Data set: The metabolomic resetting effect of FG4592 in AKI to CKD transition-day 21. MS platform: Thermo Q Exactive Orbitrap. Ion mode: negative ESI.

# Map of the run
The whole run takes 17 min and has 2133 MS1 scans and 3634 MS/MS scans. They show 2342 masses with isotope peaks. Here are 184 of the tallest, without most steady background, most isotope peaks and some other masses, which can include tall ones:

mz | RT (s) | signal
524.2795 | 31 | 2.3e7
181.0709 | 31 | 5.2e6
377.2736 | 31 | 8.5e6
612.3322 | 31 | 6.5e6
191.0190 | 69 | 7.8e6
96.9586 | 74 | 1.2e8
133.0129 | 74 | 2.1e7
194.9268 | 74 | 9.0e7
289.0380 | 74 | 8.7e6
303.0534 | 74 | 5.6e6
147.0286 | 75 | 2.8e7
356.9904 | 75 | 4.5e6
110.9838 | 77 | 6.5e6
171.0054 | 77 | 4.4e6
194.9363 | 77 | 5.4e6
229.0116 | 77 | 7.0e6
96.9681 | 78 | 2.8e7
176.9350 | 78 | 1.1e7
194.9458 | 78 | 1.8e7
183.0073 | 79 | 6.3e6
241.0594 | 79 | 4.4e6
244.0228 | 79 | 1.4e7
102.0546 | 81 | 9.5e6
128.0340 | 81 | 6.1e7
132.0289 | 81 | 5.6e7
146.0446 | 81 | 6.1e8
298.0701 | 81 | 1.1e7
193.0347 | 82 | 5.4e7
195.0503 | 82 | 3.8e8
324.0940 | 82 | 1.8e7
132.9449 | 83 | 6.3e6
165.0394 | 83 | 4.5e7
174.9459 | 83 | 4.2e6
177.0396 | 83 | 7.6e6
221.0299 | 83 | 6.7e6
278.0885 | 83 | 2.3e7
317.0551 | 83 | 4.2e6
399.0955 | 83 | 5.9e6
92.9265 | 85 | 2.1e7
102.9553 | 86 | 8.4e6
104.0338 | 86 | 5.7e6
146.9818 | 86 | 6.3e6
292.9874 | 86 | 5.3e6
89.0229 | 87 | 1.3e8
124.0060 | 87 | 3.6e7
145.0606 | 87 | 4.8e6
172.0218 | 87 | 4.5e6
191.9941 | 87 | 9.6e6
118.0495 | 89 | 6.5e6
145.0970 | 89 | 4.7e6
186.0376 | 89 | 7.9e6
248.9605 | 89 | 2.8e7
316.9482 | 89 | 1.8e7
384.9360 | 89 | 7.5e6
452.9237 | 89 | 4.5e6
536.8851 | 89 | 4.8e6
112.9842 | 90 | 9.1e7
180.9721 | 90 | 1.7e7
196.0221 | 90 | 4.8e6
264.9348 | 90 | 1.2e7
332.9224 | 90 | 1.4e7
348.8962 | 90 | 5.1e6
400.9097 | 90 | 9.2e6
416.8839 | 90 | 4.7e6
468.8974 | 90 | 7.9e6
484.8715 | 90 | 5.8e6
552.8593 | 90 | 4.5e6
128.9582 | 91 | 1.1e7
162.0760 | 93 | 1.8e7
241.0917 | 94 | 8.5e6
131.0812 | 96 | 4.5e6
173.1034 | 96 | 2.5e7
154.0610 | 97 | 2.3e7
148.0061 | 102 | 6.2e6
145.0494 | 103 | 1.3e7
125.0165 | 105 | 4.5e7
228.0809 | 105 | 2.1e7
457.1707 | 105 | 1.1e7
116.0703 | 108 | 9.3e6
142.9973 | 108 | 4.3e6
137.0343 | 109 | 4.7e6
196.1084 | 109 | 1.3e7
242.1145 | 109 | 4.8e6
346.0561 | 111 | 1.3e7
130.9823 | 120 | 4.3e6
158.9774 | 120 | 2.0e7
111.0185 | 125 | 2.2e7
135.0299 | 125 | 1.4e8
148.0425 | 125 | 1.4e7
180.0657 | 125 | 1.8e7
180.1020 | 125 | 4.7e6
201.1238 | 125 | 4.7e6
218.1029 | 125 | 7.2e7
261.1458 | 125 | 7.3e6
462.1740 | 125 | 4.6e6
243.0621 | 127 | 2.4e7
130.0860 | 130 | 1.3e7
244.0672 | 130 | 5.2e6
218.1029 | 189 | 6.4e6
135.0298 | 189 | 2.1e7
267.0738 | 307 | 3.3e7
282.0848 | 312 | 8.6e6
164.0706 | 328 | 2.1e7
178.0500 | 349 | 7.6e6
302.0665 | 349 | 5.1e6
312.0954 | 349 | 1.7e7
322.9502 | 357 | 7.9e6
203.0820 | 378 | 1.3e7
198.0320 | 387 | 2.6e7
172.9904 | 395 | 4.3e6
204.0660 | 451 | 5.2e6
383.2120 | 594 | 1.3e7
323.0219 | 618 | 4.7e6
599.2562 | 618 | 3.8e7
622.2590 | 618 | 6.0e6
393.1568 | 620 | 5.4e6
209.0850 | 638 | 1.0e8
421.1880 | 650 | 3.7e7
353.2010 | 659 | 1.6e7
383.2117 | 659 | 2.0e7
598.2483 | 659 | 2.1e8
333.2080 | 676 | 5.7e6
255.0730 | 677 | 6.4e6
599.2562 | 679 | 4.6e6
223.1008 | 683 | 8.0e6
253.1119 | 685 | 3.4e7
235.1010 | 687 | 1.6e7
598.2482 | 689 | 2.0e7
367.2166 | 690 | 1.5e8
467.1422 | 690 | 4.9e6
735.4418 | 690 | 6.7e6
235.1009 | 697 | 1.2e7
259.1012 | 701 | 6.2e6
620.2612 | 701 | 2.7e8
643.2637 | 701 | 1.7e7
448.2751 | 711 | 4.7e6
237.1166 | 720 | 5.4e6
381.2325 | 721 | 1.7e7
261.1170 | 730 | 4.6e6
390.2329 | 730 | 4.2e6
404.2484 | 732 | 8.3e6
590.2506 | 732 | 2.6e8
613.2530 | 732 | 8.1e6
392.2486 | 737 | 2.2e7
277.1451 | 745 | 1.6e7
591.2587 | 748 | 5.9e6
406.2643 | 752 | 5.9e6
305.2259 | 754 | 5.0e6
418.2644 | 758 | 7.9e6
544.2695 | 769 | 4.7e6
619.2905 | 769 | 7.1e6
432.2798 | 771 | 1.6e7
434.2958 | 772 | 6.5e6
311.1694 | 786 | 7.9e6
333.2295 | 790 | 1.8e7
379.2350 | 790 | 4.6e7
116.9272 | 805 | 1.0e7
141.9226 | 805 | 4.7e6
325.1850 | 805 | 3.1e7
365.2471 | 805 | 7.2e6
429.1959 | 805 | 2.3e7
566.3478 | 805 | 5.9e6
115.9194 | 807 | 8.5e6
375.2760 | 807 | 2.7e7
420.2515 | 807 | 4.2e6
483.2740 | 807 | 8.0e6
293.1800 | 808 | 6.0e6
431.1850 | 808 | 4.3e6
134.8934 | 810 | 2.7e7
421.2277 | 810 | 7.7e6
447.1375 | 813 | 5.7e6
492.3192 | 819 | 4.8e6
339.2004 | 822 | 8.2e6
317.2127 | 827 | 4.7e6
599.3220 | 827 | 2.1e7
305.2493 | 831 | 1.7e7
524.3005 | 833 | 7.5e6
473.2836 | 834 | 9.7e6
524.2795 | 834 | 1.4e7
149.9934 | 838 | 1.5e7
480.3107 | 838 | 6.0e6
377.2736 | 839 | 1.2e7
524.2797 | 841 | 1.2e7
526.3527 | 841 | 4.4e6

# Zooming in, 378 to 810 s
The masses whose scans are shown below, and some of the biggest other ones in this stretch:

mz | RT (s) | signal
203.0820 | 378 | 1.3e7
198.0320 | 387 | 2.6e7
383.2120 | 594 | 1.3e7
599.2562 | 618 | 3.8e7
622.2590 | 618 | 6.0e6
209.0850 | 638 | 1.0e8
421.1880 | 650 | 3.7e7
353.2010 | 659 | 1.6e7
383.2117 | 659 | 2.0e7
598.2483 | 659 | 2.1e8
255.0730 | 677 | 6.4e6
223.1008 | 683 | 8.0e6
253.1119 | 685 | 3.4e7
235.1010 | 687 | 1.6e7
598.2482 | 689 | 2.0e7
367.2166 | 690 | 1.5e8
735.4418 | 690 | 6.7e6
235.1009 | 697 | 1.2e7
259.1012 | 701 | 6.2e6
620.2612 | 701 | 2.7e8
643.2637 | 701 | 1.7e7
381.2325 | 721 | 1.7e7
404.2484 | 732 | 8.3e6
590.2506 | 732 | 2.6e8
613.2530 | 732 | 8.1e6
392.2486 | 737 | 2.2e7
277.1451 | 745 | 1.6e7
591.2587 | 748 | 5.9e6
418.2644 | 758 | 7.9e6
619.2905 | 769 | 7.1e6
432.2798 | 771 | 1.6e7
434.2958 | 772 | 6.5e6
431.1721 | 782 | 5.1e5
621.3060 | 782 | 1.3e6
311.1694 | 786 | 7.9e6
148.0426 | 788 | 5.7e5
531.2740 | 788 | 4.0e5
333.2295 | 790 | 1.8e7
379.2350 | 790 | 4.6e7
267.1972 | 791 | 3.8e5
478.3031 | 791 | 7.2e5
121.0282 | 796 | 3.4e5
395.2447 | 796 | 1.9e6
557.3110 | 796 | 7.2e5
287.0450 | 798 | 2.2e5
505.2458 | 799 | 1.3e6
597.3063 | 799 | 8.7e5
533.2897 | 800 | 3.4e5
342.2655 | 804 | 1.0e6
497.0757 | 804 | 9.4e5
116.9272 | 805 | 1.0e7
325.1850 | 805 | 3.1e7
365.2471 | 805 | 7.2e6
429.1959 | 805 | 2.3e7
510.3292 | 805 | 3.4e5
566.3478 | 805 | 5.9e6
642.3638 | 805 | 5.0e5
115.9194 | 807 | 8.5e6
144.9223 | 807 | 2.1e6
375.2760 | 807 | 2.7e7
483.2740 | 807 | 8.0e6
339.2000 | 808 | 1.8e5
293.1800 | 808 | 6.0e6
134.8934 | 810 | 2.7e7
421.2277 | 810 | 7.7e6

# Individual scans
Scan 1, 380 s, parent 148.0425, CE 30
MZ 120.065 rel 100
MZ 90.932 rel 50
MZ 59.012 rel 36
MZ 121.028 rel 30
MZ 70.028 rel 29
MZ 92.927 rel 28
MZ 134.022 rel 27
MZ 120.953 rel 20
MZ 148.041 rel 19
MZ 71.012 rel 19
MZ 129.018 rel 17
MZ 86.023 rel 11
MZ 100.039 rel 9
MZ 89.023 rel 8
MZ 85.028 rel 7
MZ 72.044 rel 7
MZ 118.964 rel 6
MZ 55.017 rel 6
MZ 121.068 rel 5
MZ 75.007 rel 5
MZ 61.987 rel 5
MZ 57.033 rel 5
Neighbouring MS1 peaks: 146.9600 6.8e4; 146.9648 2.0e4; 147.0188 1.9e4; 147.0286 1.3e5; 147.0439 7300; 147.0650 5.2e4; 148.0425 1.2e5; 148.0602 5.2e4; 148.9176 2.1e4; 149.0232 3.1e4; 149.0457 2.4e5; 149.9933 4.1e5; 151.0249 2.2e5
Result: Fragments with one fitting formula: 86.023 C3H4NO2-, 72.044 C3H6NO-, 71.012 C3H3O2-, 70.028 C3H4NO-, 59.012 C2H3O2-, 55.017 C3H3O-.

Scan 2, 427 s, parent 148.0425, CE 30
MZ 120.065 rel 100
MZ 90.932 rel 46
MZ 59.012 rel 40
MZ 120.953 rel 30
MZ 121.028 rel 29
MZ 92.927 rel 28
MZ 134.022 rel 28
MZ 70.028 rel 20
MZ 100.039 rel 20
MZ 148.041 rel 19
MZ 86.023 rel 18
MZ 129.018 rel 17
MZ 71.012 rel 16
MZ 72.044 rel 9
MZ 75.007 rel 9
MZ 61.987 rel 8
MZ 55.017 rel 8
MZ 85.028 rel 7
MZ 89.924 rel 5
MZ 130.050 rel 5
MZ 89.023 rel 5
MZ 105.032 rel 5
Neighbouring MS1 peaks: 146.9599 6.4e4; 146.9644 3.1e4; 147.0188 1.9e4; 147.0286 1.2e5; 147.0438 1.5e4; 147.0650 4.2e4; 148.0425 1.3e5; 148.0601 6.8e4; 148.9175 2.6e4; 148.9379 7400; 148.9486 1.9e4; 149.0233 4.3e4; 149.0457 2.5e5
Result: Mass differences fit CH4S to 100.039. Fragments with one fitting formula: 86.023 C3H4NO2-, 72.044 C3H6NO-, 71.012 C3H3O2-, 70.028 C3H4NO-, 59.012 C2H3O2-, 55.017 C3H3O-.

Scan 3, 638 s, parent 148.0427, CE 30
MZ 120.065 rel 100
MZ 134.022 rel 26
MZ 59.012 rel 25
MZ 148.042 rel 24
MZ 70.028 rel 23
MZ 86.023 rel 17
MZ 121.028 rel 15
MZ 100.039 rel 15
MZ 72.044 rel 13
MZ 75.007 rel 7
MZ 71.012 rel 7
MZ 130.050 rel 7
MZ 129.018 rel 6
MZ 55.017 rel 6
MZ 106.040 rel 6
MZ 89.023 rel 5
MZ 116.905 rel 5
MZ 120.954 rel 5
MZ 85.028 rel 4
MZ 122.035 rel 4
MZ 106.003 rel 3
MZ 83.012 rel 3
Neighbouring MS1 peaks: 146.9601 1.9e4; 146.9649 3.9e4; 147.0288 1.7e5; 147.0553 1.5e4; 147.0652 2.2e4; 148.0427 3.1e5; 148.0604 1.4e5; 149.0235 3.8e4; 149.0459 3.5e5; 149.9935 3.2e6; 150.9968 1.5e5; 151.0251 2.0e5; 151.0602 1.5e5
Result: Mass differences fit CH4S to 100.039. Fragments with one fitting formula: 86.023 C3H4NO2-, 72.044 C3H6NO-, 71.012 C3H3O2-, 70.028 C3H4NO-, 59.012 C2H3O2-, 55.017 C3H3O-.

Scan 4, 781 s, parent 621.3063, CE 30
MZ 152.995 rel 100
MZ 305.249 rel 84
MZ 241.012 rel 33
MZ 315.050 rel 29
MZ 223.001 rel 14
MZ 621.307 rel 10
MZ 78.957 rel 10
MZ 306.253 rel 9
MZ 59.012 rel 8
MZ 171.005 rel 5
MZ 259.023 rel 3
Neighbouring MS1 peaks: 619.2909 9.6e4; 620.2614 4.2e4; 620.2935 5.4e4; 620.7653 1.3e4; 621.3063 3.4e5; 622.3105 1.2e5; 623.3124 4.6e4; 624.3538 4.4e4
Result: Ion formula C29H50O12P-; adduct and structure open. Likely class: Glycerophospholipids.
Peak formulas, by exact mass:
- m/z 315.050 C16H11O7-
- m/z 171.005 C3H8O6P-
- m/z 152.995 C3H6O5P-
- m/z 78.957 O3P-
- m/z 59.012 C2H3O2-

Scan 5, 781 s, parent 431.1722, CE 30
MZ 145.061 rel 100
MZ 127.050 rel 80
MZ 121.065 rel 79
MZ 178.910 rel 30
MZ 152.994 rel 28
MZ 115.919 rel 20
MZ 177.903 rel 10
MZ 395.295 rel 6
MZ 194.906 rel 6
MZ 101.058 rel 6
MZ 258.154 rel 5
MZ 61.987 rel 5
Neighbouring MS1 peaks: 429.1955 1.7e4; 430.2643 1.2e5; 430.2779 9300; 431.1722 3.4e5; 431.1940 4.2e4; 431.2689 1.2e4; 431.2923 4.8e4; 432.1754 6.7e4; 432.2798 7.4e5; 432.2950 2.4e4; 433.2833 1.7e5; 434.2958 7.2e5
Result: Candidate ion formulas, none certain: C22H28N2O5P-, score 0.09.

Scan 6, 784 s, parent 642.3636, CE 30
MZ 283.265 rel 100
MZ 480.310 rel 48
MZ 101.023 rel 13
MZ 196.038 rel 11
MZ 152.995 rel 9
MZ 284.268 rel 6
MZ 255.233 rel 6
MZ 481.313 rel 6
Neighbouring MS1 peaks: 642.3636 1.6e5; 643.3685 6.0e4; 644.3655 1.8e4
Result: Ion C29H57NO12P-, likely [M-H]- of C29H58NO12P; structure open.

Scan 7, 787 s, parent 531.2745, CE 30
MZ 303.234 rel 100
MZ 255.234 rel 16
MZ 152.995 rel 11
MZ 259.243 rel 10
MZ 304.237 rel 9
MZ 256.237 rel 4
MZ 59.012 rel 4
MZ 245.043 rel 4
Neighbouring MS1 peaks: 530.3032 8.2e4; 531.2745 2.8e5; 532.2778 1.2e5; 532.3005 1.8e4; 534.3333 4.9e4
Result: Ion C26H44O9P-; neutral C26H45O9P, RDBE 5; structure open.
Peak formulas, by exact mass:
- m/z 152.995 C3H6O5P-

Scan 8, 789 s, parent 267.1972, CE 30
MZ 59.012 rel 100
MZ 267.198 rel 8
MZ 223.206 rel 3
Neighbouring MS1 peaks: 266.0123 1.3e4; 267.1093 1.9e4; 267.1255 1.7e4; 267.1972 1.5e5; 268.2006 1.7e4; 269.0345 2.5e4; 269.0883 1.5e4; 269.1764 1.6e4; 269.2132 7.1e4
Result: Fragments with one fitting formula: 59.012 C2H3O2-. Candidate ion formulas, none certain: C16H27O3-, score 0.56. The first would be C16H28O3 as [M-H]-.

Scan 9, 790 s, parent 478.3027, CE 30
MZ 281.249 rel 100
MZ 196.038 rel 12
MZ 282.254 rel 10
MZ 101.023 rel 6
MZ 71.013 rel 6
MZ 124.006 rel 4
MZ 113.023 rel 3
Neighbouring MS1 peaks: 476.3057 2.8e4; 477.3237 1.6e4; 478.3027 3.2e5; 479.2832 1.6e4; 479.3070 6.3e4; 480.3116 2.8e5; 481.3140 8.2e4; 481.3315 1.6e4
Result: Fragments with one fitting formula: 101.023 C4H5O3-, 71.013 C3H3O2-.

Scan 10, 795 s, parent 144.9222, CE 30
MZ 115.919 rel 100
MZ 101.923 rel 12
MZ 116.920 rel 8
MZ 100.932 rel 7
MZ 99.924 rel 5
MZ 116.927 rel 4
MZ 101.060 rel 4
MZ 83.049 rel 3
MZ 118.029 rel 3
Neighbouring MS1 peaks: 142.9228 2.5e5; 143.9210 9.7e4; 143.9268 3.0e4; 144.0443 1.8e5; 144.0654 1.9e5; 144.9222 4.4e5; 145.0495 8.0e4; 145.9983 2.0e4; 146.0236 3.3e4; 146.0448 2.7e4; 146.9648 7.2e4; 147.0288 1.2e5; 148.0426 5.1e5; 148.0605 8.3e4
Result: Reads as inorganic or metal-containing ion.

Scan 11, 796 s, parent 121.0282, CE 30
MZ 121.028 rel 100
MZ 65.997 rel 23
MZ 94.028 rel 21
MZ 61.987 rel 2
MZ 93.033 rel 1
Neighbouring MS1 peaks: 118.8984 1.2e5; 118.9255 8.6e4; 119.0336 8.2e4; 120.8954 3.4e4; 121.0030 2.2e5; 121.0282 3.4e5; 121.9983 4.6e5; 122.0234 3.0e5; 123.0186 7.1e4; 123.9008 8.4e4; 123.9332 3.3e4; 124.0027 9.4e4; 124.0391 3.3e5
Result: Best ion formula, uncertain: C7H5O2-.

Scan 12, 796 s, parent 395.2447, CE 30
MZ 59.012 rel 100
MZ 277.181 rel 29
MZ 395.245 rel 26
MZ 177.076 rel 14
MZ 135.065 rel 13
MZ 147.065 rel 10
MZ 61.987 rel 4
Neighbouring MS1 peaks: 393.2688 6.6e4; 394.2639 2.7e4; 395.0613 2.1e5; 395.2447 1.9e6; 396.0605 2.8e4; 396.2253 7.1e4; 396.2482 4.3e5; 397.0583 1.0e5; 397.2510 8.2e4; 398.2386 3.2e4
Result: [M-H]- of C22H36O6, probably CC(C)(C)c1cc(CCC(=O)OCC(CO)(CO)CO)cc(C(C)(C)C)c1O.
Candidates for C22H36O6 [M-H]-, with the chance of each:
- 73% CC(C)(C)c1cc(CCC(=O)OCC(CO)(CO)CO)cc(C(C)(C)C)c1O
- 3% CCCCc1cc(CCC(=O)OCC(CO)(CO)CO)cc(CCCC)c1O
- 24% something else
Peak formulas, by exact mass:
- m/z 395.245 precursor
- m/z 177.076 C7H13O5-
- m/z 147.065 C6H11O4-
- m/z 135.065 C5H11O4-
- m/z 59.012 C2H3O2- acetate or sugar cross-ring ion

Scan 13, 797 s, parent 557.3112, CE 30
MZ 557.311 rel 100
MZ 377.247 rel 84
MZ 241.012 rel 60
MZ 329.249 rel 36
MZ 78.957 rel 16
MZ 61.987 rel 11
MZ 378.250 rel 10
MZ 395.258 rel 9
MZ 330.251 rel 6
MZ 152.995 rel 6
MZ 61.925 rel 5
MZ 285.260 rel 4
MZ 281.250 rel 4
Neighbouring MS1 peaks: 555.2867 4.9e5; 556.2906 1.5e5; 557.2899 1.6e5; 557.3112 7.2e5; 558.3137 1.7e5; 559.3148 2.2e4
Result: Mass differences fit C6H10O5 to 395.258, C6H12O6 to 377.247.

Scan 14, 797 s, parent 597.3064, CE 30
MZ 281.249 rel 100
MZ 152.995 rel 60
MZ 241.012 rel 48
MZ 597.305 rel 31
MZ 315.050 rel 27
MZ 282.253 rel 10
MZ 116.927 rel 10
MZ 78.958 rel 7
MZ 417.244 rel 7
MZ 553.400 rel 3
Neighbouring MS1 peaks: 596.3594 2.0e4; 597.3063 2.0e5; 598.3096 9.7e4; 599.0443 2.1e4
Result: Ion formula C27H50O12P-; adduct and structure open.

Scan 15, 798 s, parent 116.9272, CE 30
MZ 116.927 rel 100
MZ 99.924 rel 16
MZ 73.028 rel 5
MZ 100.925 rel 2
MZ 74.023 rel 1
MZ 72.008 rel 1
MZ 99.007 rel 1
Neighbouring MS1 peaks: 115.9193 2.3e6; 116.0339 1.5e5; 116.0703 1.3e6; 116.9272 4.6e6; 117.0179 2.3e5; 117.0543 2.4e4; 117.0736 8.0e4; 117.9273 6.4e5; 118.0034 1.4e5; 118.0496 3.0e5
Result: Not annotated.

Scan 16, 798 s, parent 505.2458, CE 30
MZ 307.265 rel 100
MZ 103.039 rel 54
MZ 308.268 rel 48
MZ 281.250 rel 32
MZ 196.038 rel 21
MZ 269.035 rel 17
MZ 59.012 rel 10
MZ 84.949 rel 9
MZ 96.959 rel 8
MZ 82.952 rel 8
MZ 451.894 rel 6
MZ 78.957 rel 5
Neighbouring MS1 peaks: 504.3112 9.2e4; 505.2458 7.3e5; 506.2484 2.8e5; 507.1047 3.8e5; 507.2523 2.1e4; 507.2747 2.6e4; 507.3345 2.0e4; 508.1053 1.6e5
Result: Fragments with one fitting formula: 103.039 C4H7O3-, 59.012 C2H3O2-.

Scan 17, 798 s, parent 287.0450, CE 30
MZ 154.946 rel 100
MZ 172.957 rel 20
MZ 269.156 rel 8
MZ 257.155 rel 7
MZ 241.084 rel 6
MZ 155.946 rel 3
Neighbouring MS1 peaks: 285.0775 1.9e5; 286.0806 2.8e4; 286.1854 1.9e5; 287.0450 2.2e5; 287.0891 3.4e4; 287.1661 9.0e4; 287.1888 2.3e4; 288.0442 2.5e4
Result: Reads as inorganic or metal-containing ion.

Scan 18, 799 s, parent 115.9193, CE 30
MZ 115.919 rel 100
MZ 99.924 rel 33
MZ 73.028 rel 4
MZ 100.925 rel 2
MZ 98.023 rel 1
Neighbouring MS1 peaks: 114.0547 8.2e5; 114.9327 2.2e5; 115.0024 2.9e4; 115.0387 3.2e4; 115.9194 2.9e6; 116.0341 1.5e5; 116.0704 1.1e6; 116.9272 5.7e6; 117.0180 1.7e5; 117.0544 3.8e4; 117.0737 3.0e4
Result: Reads as inorganic or metal-containing ion.

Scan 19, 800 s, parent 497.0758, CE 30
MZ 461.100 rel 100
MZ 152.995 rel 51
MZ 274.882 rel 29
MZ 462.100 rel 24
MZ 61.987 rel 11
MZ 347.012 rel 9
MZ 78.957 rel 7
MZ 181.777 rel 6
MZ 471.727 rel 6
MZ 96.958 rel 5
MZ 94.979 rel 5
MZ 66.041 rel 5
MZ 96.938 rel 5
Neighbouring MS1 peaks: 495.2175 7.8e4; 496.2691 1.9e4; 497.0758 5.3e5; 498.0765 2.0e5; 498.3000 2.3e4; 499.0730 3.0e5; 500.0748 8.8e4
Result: Candidate ion formulas, none certain: C21H22ClN2O8S-, score 0.12.

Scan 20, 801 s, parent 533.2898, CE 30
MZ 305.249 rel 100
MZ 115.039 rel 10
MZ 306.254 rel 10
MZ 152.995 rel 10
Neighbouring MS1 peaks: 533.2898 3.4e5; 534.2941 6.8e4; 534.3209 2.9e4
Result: Best ion formula, uncertain: C26H46O9P-.

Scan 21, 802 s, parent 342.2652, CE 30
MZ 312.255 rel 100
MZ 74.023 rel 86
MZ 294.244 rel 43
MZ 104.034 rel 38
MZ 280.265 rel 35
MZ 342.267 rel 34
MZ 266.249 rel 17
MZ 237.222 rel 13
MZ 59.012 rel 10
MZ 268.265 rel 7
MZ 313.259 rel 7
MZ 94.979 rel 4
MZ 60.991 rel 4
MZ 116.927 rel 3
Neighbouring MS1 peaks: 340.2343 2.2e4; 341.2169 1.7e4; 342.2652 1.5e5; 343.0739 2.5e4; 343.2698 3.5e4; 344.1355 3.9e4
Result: Fragments with one fitting formula: 104.034 C3H6NO3-, 74.023 C2H4NO2-, 59.012 C2H3O2-.

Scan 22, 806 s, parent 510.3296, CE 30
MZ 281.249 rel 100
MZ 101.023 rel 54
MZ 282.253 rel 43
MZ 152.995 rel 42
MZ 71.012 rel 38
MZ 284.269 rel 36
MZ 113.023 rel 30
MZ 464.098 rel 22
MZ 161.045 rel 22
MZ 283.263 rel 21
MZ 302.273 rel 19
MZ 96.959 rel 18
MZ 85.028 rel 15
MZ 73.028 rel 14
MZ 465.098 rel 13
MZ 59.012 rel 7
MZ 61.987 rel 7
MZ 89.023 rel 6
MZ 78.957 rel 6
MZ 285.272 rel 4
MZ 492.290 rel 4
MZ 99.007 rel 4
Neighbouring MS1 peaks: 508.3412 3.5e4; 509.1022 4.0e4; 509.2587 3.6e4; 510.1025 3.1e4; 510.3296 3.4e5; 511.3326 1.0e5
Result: Fragments with one fitting formula: 89.023 C3H5O3-, 73.028 C3H5O2-, 71.012 C3H3O2-, 59.012 C2H3O2-.

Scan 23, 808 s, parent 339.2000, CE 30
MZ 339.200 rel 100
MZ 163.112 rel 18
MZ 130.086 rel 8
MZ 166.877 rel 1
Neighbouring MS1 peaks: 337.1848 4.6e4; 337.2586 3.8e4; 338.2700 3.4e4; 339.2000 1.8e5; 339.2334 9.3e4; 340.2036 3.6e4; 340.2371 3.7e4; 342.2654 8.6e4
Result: Ion C19H31O3S-, likely [M-H]- of C19H32O3S; structure open. Likely class: Benzene and substituted derivatives. A better scan would help confirm this.
Candidates for C19H32O3S [M-H]-, with the chance of each:
- 4% 4-tridecylbenzenesulfonic acid, CCCCCCCCCCCCCc1ccc(S(=O)(=O)O)cc1
- 3% 4-tridecan-3-ylbenzenesulfonic acid, CCCCCCCCCCC(CC)c1ccc(S(=O)(=O)O)cc1
- 3% 2-tridecylbenzenesulfonic acid, CCCCCCCCCCCCCc1ccccc1S(=O)(=O)O
- 90% something else
Peak formulas, by exact mass:
- m/z 339.200 precursor
- m/z 163.112 C11H15O-

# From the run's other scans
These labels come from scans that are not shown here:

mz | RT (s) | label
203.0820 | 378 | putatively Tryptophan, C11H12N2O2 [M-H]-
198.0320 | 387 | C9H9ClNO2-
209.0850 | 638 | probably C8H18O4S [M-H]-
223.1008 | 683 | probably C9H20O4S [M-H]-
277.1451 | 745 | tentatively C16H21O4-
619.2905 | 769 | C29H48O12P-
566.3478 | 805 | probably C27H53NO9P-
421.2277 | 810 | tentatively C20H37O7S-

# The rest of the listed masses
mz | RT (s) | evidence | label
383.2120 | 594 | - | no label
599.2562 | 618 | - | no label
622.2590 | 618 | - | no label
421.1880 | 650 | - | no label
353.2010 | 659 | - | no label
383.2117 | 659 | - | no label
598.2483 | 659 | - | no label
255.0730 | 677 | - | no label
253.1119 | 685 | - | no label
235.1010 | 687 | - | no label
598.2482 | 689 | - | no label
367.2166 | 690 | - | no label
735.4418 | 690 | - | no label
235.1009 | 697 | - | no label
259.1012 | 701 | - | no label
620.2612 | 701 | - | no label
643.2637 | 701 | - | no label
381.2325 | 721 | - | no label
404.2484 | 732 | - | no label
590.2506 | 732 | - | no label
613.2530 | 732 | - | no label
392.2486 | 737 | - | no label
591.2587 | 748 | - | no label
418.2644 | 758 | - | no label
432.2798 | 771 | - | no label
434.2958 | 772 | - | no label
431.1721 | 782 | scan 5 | no label
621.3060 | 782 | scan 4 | C29H50O12P-
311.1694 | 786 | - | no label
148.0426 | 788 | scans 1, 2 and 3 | no label
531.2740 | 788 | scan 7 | C26H44O9P-
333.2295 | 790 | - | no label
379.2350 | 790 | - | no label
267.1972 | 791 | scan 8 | no label
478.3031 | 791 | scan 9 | no label
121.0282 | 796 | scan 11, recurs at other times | tentatively C7H5O2- (perhaps background, or a peak's tail)
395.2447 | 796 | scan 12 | likely CC(C)(C)c1cc(CCC(=O)OCC(CO)(CO)CO)cc(C(C)(C)C)c1O, C22H36O6 [M-H]-, usually a lab contaminant
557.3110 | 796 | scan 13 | no label
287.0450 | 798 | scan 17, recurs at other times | probably an inorganic or metal-containing ion (perhaps background, or a peak's tail)
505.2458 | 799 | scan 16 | no label
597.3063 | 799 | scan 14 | probably C27H50O12P-
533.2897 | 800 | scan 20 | tentatively C26H46O9P-
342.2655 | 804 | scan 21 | no label
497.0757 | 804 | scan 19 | no label
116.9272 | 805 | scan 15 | no label
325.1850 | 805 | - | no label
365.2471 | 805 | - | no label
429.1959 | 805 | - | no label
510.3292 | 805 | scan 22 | no label
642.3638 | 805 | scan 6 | probably C29H58NO12P [M-H]-
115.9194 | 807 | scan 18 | probably an inorganic or metal-containing ion
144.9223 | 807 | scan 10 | probably an inorganic or metal-containing ion
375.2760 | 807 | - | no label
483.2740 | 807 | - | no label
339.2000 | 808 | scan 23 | probably C19H32O3S [M-H]-
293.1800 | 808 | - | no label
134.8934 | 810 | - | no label